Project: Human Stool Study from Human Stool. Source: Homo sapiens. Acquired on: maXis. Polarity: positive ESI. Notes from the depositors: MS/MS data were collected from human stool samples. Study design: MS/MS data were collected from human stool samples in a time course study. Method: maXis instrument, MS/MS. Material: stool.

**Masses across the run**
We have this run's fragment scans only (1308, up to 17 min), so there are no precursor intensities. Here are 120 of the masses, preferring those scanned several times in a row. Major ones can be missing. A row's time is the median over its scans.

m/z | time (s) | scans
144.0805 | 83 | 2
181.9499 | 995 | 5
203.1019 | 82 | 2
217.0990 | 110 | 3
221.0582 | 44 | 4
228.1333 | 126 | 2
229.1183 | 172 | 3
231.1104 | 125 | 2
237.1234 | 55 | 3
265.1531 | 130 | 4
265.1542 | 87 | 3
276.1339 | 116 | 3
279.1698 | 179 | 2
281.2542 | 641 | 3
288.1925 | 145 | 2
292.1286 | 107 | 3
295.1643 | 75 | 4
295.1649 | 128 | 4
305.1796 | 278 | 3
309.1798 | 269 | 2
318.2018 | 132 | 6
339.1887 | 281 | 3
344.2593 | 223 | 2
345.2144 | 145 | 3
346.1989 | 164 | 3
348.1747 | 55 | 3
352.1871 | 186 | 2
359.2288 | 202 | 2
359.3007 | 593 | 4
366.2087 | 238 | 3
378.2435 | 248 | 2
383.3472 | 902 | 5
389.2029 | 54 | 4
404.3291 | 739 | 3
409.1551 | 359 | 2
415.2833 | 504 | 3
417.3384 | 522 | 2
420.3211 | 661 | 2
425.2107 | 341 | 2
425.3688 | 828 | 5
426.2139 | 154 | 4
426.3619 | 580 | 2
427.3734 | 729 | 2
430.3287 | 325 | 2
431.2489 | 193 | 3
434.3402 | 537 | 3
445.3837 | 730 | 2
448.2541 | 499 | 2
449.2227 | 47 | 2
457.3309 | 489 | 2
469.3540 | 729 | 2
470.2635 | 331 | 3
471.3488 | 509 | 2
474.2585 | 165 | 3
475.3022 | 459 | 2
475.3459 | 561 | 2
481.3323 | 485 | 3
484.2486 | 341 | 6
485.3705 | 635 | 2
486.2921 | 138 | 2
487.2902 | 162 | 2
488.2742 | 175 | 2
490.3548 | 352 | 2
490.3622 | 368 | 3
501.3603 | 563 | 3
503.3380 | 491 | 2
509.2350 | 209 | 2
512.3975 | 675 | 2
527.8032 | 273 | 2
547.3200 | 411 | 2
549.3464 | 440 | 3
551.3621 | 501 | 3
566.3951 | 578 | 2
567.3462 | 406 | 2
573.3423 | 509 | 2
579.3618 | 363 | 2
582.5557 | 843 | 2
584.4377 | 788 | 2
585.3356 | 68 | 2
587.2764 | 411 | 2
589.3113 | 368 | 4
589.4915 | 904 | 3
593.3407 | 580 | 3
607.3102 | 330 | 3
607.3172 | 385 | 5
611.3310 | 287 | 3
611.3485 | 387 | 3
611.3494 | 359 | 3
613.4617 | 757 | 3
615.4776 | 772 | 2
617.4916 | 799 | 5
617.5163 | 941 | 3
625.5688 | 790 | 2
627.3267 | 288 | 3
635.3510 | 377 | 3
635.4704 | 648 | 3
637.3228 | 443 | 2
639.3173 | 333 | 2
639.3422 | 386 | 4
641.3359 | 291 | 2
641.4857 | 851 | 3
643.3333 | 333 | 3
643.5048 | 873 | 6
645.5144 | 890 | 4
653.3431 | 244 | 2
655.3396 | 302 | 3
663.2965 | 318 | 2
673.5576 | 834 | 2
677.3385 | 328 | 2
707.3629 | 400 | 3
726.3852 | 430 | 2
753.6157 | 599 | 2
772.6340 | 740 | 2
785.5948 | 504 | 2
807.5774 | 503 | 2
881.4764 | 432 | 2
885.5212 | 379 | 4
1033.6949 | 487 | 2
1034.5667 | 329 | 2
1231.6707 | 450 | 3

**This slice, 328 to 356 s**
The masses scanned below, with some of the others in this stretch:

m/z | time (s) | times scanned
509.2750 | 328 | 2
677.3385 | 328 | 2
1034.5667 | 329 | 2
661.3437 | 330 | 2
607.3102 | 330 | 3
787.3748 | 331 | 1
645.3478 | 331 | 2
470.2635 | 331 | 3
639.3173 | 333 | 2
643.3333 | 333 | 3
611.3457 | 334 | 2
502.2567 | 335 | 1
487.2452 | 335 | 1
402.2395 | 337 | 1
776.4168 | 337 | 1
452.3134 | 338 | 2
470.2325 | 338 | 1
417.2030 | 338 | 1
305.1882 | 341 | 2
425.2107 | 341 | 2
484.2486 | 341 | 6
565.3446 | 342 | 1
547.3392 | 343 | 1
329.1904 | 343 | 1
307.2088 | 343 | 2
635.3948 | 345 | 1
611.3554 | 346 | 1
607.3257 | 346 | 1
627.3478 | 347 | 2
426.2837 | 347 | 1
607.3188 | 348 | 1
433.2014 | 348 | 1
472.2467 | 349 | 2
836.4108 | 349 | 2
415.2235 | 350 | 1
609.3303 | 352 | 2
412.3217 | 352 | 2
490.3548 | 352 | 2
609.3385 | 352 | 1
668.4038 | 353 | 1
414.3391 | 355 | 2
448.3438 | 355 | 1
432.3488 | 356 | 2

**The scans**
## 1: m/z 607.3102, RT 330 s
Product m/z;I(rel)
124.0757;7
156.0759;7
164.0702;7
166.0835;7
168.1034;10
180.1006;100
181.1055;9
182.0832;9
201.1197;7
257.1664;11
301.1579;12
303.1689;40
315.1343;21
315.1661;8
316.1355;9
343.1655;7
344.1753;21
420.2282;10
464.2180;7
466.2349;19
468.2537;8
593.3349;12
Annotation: Ion C33H43N4O7+, likely [M+H]+ of C33H42N4O7; structure open. Estimated probability 0.81. Class: Tetrapyrroles and derivatives. This scan alone may not settle the call.
Peak formulas, by exact mass: m/z 344.1753 C22H22N3O+; m/z 315.1661 C13H23N4O5+; m/z 315.1343 C17H19N2O4+; m/z 257.1664 C16H21N2O+; m/z 182.0832 C9H12NO3+; m/z 168.1034 C9H14NO2+; m/z 166.0835 C4H12N3O4+; m/z 164.0702 C9H10NO2+; m/z 156.0759 C6H10N3O2+; m/z 124.0757 C7H10NO+

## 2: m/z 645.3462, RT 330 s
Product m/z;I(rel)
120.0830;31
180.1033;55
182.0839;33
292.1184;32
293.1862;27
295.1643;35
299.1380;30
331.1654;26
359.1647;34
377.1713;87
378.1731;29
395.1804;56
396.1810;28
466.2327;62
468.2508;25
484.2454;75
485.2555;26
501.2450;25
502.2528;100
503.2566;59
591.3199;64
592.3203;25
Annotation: Mass differences fit 3 H2O to 591.3199. Formula: undetermined. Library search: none.

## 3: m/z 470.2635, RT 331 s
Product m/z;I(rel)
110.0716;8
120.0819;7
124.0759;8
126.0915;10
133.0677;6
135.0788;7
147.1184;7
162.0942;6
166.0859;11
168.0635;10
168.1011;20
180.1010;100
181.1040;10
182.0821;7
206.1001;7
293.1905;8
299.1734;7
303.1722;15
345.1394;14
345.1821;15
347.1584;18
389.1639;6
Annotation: Ion formula probably C26H36N3O5+. This scan alone may not settle the call. Estimated probability 0.52.
Peak formulas, by exact mass: m/z 347.1584 C18H23N2O5+; m/z 293.1905 C21H25O+; m/z 206.1001 C8H16NO5+; m/z 182.0821 C9H12NO3+; m/z 180.1010 C10H14NO2+; m/z 168.1011 C9H14NO2+; m/z 168.0635 C3H10N3O5+; m/z 166.0859 C9H12NO2+; m/z 147.1184 C11H15+; m/z 126.0915 C7H12NO+; m/z 124.0759 C7H10NO+; m/z 110.0716 C5H8N3+

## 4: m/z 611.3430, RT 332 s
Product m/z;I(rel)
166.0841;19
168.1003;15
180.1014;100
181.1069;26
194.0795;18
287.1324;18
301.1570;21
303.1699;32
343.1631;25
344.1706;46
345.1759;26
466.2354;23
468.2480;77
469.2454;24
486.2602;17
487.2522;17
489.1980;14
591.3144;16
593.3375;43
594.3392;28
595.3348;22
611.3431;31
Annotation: Mass differences fit H2O to 593.3375. Formula: undetermined. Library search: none.

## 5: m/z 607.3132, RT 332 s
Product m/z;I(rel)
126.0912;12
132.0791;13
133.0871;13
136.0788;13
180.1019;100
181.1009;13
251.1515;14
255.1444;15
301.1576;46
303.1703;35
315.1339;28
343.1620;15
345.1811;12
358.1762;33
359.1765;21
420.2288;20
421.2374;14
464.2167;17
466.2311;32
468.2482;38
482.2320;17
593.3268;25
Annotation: Ion C33H43N4O7+, likely [M+H]+ of C33H42N4O7; structure open. Estimated probability 0.82. Class: Tetrapyrroles and derivatives. This scan alone may not settle the call.
Peak formulas, by exact mass: m/z 466.2311 C26H32N3O5+; m/z 464.2167 C26H30N3O5+; m/z 359.1765 C23H23N2O2+; m/z 303.1703 C17H23N2O3+; m/z 181.1009 C14H13+; m/z 180.1019 C10H14NO2+; m/z 132.0791 C9H10N+; m/z 126.0912 C7H12NO+

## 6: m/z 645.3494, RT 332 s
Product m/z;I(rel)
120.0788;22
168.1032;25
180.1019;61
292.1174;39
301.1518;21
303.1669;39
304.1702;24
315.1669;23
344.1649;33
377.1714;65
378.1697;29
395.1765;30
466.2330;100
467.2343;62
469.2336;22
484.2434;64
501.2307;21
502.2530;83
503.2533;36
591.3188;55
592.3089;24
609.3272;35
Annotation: Mass differences fit 2 H2O to 609.3272, 3 H2O to 591.3188. Formula: undetermined. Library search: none.

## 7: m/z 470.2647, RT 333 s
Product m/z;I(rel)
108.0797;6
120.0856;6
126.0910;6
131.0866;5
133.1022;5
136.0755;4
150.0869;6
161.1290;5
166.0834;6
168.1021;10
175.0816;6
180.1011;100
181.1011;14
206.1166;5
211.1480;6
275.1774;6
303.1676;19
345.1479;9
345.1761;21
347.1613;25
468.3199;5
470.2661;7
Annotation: Ion formula probably C26H36N3O5+. This scan alone may not settle the call. Estimated probability 0.74.
Peak formulas, by exact mass: m/z 470.2661 precursor; m/z 303.1676 C17H23N2O3+; m/z 211.1480 C16H19+; m/z 206.1166 C12H16NO2+; m/z 181.1011 C14H13+; m/z 180.1011 C10H14NO2+; m/z 168.1021 C9H14NO2+; m/z 166.0834 C4H12N3O4+; m/z 161.1290 C7H17N2O2+; m/z 150.0869 C4H12N3O3+; m/z 136.0755 C8H10NO+; m/z 133.1022 C10H13+; m/z 131.0866 C10H11+; m/z 126.0910 C7H12NO+; m/z 108.0797 C7H10N+

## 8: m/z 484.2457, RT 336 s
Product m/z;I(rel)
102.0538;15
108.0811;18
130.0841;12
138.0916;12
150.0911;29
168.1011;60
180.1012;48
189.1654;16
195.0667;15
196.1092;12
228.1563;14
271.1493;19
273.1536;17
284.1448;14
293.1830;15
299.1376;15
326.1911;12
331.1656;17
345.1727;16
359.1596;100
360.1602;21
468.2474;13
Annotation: Ion formula probably C26H34N3O6+. This scan alone may not settle the call. Estimated probability 0.60.
Peak formulas, by exact mass: m/z 359.1596 C19H23N2O5+; m/z 326.1911 C24H24N+; m/z 299.1376 C17H19N2O3+; m/z 271.1493 C21H19+; m/z 196.1092 C9H14N3O2+; m/z 195.0667 C10H11O4+; m/z 189.1654 C14H21+; m/z 180.1012 C10H14NO2+; m/z 168.1011 C9H14NO2+; m/z 150.0911 C9H12NO+; m/z 138.0916 C8H12NO+; m/z 108.0811 C7H10N+; m/z 102.0538 C4H8NO2+

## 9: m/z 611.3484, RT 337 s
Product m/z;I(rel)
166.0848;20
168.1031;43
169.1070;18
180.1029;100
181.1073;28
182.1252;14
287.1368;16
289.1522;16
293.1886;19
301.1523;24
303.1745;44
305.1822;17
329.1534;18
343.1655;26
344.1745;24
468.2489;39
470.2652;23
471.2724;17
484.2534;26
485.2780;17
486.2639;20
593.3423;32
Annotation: Mass differences fit H2O to 593.3423. Formula: undetermined. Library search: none.

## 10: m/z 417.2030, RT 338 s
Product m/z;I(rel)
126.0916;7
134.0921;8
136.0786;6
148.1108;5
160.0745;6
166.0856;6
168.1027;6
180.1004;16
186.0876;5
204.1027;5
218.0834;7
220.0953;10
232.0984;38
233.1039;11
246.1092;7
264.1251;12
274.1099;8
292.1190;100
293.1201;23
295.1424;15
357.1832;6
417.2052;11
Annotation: Ranked ion formulas (unconfirmed): C22H29N2O6+ 0.13. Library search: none.

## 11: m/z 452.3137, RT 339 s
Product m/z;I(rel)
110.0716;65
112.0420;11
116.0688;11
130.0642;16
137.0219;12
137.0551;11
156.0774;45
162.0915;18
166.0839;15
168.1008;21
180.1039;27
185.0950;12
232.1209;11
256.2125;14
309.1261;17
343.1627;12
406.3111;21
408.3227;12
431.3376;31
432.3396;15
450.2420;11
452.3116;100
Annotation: Ion C24H42N3O5+, likely [M+H]+ of C24H41N3O5; structure open. This scan alone may not settle the call. Estimated probability 0.77.
Candidates for C24H41N3O5 [M+H]+, with the chance of each: O=C(O)CCCCCCCCCCCCCCCCC(=O)NC(Cc1cnc[nH]1)C(=O)O (in silico), p=0.09; O=C(CCCCCCCC1OC1CCCCCCCCO)NC(Cc1cnc[nH]1)C(=O)O (in silico), p=0.03; other, p=0.88
Peak formulas, by exact mass: m/z 452.3116 precursor; m/z 408.3227 C23H42N3O3+ loss of CO2; m/z 406.3111 C23H40N3O3+ loss of CH2O2; m/z 185.0950 C13H13O+; m/z 180.1039 C10H14NO2+; m/z 168.1008 C9H14NO2+; m/z 162.0915 C10H12NO+; m/z 156.0774 C6H10N3O2+; m/z 137.0551 C3H9N2O4+; m/z 130.0642 C9H8N+; m/z 116.0688 C5H10NO2+; m/z 110.0716 C5H8N3+

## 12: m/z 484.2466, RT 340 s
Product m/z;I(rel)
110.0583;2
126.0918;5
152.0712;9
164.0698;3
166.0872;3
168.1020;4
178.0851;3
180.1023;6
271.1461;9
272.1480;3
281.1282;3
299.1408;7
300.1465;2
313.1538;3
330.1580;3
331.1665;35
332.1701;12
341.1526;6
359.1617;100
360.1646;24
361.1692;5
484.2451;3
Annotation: Ion formula probably C26H34N3O6+. Estimated probability 0.66.
Peak formulas, by exact mass: m/z 484.2451 precursor; m/z 299.1408 C17H19N2O3+; m/z 180.1023 C10H14NO2+; m/z 152.0712 C8H10NO2+; m/z 126.0918 C7H12NO+

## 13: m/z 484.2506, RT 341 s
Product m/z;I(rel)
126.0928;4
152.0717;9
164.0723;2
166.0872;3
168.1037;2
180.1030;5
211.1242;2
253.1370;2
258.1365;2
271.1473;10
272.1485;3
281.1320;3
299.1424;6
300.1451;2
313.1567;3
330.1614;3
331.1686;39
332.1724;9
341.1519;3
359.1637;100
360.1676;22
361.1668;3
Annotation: Ion formula probably C26H34N3O6+. Estimated probability 0.66.
Peak formulas, by exact mass: m/z 299.1424 C17H19N2O3+; m/z 180.1030 C10H14NO2+; m/z 152.0717 C8H10NO2+

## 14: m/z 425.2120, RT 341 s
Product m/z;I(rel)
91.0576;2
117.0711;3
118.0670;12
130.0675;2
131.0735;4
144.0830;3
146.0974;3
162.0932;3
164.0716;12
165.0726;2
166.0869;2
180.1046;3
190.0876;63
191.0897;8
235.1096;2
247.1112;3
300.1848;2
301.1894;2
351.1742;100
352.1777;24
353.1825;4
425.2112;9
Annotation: Likely benazepril, CCOC(=O)C(CCc1ccccc1)NC1CCc2ccccc2N(CC(=O)O)C1=O or a close isomer (C24H28N2O5, [M+H]+). Estimated probability 0.86. Class: Carboxylic acids and derivatives.
Peak formulas, by exact mass: m/z 425.2112 precursor; m/z 351.1742 C21H23N2O3+ loss of C3H6O2; m/z 190.0876 C11H12NO2+; m/z 164.0716 C9H10NO2+; m/z 118.0670 C8H8N+

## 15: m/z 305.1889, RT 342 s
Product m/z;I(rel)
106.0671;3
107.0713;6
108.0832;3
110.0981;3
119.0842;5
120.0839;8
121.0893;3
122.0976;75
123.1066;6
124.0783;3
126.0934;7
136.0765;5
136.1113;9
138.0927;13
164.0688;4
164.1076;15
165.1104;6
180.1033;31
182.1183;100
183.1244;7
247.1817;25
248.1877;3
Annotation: Small ions: 126.0934 C7H12NO+, 122.0976 C8H12N+. Ranked ion formulas (unconfirmed): C14H29N2O3S+ 0.20. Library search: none.

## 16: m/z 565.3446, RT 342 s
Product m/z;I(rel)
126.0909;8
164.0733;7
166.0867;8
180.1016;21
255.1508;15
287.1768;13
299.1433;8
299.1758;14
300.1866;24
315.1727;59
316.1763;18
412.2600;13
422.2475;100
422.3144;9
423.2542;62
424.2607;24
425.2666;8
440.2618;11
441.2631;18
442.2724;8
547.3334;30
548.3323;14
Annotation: Mass differences fit H2O to 547.3334. Ranked ion formulas (unconfirmed): C28H50N2NaO8+ 0.16; C30H49N2O8+ 0.14; C37H45N2O3+ 0.09. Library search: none.

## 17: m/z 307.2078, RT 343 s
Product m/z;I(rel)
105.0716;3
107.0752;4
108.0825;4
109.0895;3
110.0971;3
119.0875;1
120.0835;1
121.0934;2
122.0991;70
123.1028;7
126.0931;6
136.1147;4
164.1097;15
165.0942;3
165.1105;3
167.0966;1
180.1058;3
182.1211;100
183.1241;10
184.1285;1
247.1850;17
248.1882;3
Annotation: Mass differences fit C2H4O2 to 247.1850. Formula: undetermined. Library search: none.

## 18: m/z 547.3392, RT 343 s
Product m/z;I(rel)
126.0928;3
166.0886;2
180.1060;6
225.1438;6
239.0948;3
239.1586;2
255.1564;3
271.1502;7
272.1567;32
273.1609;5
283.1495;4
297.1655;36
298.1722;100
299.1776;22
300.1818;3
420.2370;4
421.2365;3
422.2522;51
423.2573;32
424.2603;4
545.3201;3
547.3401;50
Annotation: Ranked ion formulas (unconfirmed): C27H51N2O7S+ 0.12. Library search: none.

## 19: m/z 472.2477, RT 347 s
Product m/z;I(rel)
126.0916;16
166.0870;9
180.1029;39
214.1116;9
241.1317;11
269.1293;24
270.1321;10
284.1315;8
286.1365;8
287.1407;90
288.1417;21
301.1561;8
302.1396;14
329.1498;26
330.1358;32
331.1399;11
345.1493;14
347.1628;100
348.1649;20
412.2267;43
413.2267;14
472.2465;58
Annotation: Ion C25H34N3O6+, likely [M+H]+ of C25H33N3O6; structure open. Estimated probability 0.89. Class: Tetrapyrroles and derivatives.
Peak formulas, by exact mass: m/z 472.2465 precursor; m/z 412.2267 C23H30N3O4+ loss of C2H4O2; m/z 345.1493 C23H21O3+; m/z 330.1358 C18H20NO5+; m/z 329.1498 C18H21N2O4+; m/z 302.1396 C17H20NO4+; m/z 287.1407 C16H19N2O3+; m/z 284.1315 C17H18NO3+; m/z 269.1293 C16H17N2O2+; m/z 180.1029 C10H14NO2+; m/z 166.0870 C9H12NO2+; m/z 126.0916 C7H12NO+

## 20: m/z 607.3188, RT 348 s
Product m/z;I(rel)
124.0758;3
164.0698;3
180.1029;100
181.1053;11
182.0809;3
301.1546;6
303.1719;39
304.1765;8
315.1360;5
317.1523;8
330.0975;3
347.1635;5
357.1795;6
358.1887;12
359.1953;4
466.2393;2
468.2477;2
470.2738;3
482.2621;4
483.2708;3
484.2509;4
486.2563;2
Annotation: Ion C33H43N4O7+, likely [M+H]+ of C33H42N4O7; structure open. Estimated probability 0.85. Class: Tetrapyrroles and derivatives.
Peak formulas, by exact mass: m/z 484.2509 C31H34NO4+; m/z 482.2621 C27H36N3O5+; m/z 301.1546 C17H21N2O3+; m/z 180.1029 C10H14NO2+

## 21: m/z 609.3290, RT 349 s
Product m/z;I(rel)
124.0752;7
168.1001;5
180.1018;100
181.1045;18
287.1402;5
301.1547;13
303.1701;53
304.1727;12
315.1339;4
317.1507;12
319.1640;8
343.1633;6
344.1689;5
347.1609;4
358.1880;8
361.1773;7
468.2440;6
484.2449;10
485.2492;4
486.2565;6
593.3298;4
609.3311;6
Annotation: Ion C33H45N4O7+, likely [M+H]+ of C33H44N4O7; structure open. Estimated probability 0.82.
Peak formulas, by exact mass: m/z 609.3311 precursor; m/z 486.2565 C26H36N3O6+; m/z 468.2440 C27H34NO6+; m/z 301.1547 C17H21N2O3+; m/z 180.1018 C10H14NO2+; m/z 124.0752 C7H10NO+

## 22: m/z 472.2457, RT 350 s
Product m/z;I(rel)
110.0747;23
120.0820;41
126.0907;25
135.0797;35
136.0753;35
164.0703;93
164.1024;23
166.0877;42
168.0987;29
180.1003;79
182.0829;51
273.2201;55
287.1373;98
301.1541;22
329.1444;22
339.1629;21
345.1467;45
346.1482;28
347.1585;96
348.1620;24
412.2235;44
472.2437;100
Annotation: Ion C25H34N3O6+, likely [M+H]+ of C25H33N3O6; structure open. Estimated probability 0.85. Class: Tetrapyrroles and derivatives. This scan alone may not settle the call.
Peak formulas, by exact mass: m/z 472.2437 precursor; m/z 412.2235 C23H30N3O4+ loss of C2H4O2; m/z 347.1585 C18H23N2O5+; m/z 346.1482 C22H20NO3+; m/z 301.1541 C17H21N2O3+; m/z 287.1373 C16H19N2O3+; m/z 182.0829 C9H12NO3+; m/z 180.1003 C10H14NO2+; m/z 168.0987 C4H14N3O4+; m/z 166.0877 C9H12NO2+; m/z 164.1024 C5H14N3O3+; m/z 164.0703 C9H10NO2+; m/z 136.0753 C8H10NO+; m/z 135.0797 C9H11O+; m/z 126.0907 C7H12NO+

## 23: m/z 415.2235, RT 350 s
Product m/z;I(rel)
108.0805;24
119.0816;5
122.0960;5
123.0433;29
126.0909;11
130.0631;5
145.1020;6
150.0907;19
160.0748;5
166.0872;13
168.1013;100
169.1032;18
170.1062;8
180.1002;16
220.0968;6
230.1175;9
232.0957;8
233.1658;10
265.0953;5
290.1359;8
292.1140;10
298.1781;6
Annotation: Ion formula probably C23H31N2O5+. This scan alone may not settle the call. Estimated probability 0.89.
Peak formulas, by exact mass: m/z 290.1359 C16H20NO4+; m/z 233.1658 C14H21N2O+; m/z 232.0957 C13H14NO3+; m/z 230.1175 C14H16NO2+; m/z 220.0968 C12H14NO3+; m/z 168.1013 C9H14NO2+; m/z 166.0872 C9H12NO2+; m/z 160.0748 C10H10NO+; m/z 150.0907 C9H12NO+; m/z 145.1020 C11H13+; m/z 126.0909 C7H12NO+; m/z 123.0433 C7H7O2+; m/z 122.0960 C8H12N+; m/z 119.0816 C4H11N2O2+; m/z 108.0805 C7H10N+

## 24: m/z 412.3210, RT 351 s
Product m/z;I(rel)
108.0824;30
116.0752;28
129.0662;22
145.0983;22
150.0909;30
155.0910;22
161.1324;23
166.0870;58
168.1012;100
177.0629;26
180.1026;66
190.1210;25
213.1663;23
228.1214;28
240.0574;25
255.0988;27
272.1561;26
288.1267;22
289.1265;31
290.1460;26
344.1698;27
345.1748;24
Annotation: Ion formula probably C27H42NO2+. This scan alone may not settle the call. Some main peaks are unassigned, so the spectrum may be mixed.

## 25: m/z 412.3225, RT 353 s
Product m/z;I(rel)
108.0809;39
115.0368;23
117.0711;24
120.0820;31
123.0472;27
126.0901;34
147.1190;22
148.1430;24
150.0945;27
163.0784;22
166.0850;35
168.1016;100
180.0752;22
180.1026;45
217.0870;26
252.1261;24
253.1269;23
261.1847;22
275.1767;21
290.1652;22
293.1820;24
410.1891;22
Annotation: Ion formula probably C27H42NO2+. This scan alone may not settle the call. Some main peaks are unassigned, so the spectrum may be mixed.

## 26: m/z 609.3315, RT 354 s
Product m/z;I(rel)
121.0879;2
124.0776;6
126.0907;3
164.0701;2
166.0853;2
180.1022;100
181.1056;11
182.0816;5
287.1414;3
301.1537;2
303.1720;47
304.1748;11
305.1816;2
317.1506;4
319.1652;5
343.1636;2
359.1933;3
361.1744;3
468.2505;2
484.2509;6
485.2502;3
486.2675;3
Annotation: Ion C33H45N4O7+, likely [M+H]+ of C33H44N4O7; structure open. Estimated probability 0.85. Class: Tetrapyrroles and derivatives.
Peak formulas, by exact mass: m/z 484.2509 C31H34NO4+; m/z 182.0816 C9H12NO3+; m/z 180.1022 C10H14NO2+; m/z 124.0776 C7H10NO+

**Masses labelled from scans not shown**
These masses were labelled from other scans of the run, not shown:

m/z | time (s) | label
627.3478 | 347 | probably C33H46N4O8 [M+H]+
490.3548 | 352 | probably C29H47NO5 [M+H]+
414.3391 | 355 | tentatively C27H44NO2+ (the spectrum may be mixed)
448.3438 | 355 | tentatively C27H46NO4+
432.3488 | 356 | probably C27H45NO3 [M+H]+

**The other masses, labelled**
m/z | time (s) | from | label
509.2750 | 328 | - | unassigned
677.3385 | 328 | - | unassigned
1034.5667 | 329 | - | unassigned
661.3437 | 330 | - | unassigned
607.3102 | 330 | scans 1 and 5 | probably C33H42N4O7 [M+H]+
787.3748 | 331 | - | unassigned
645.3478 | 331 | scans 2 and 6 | unassigned
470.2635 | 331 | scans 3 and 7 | tentatively C26H36N3O5+
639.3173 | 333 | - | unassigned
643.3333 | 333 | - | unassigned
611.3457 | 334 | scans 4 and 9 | unassigned
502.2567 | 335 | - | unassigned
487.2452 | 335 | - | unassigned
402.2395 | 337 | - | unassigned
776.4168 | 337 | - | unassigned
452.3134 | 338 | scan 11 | probably C24H41N3O5 [M+H]+
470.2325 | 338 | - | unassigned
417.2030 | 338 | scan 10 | unassigned
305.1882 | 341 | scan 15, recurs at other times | unassigned (perhaps background, or a peak's tail)
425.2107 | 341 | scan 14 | likely benazepril or an isomer, C24H28N2O5 [M+H]+
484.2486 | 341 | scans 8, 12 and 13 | tentatively C26H34N3O6+
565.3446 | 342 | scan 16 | unassigned
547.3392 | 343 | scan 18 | unassigned
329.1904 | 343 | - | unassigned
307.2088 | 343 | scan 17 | unassigned
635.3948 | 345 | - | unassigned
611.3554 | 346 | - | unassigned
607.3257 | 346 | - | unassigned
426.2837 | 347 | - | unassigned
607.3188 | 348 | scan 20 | probably C33H42N4O7 [M+H]+
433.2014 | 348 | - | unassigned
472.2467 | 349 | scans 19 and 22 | probably C25H33N3O6 [M+H]+
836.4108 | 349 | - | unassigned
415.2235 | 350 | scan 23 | tentatively C23H31N2O5+
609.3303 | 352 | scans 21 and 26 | probably C33H44N4O7 [M+H]+
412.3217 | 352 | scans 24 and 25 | tentatively C27H42NO2+ (the spectrum may be mixed)
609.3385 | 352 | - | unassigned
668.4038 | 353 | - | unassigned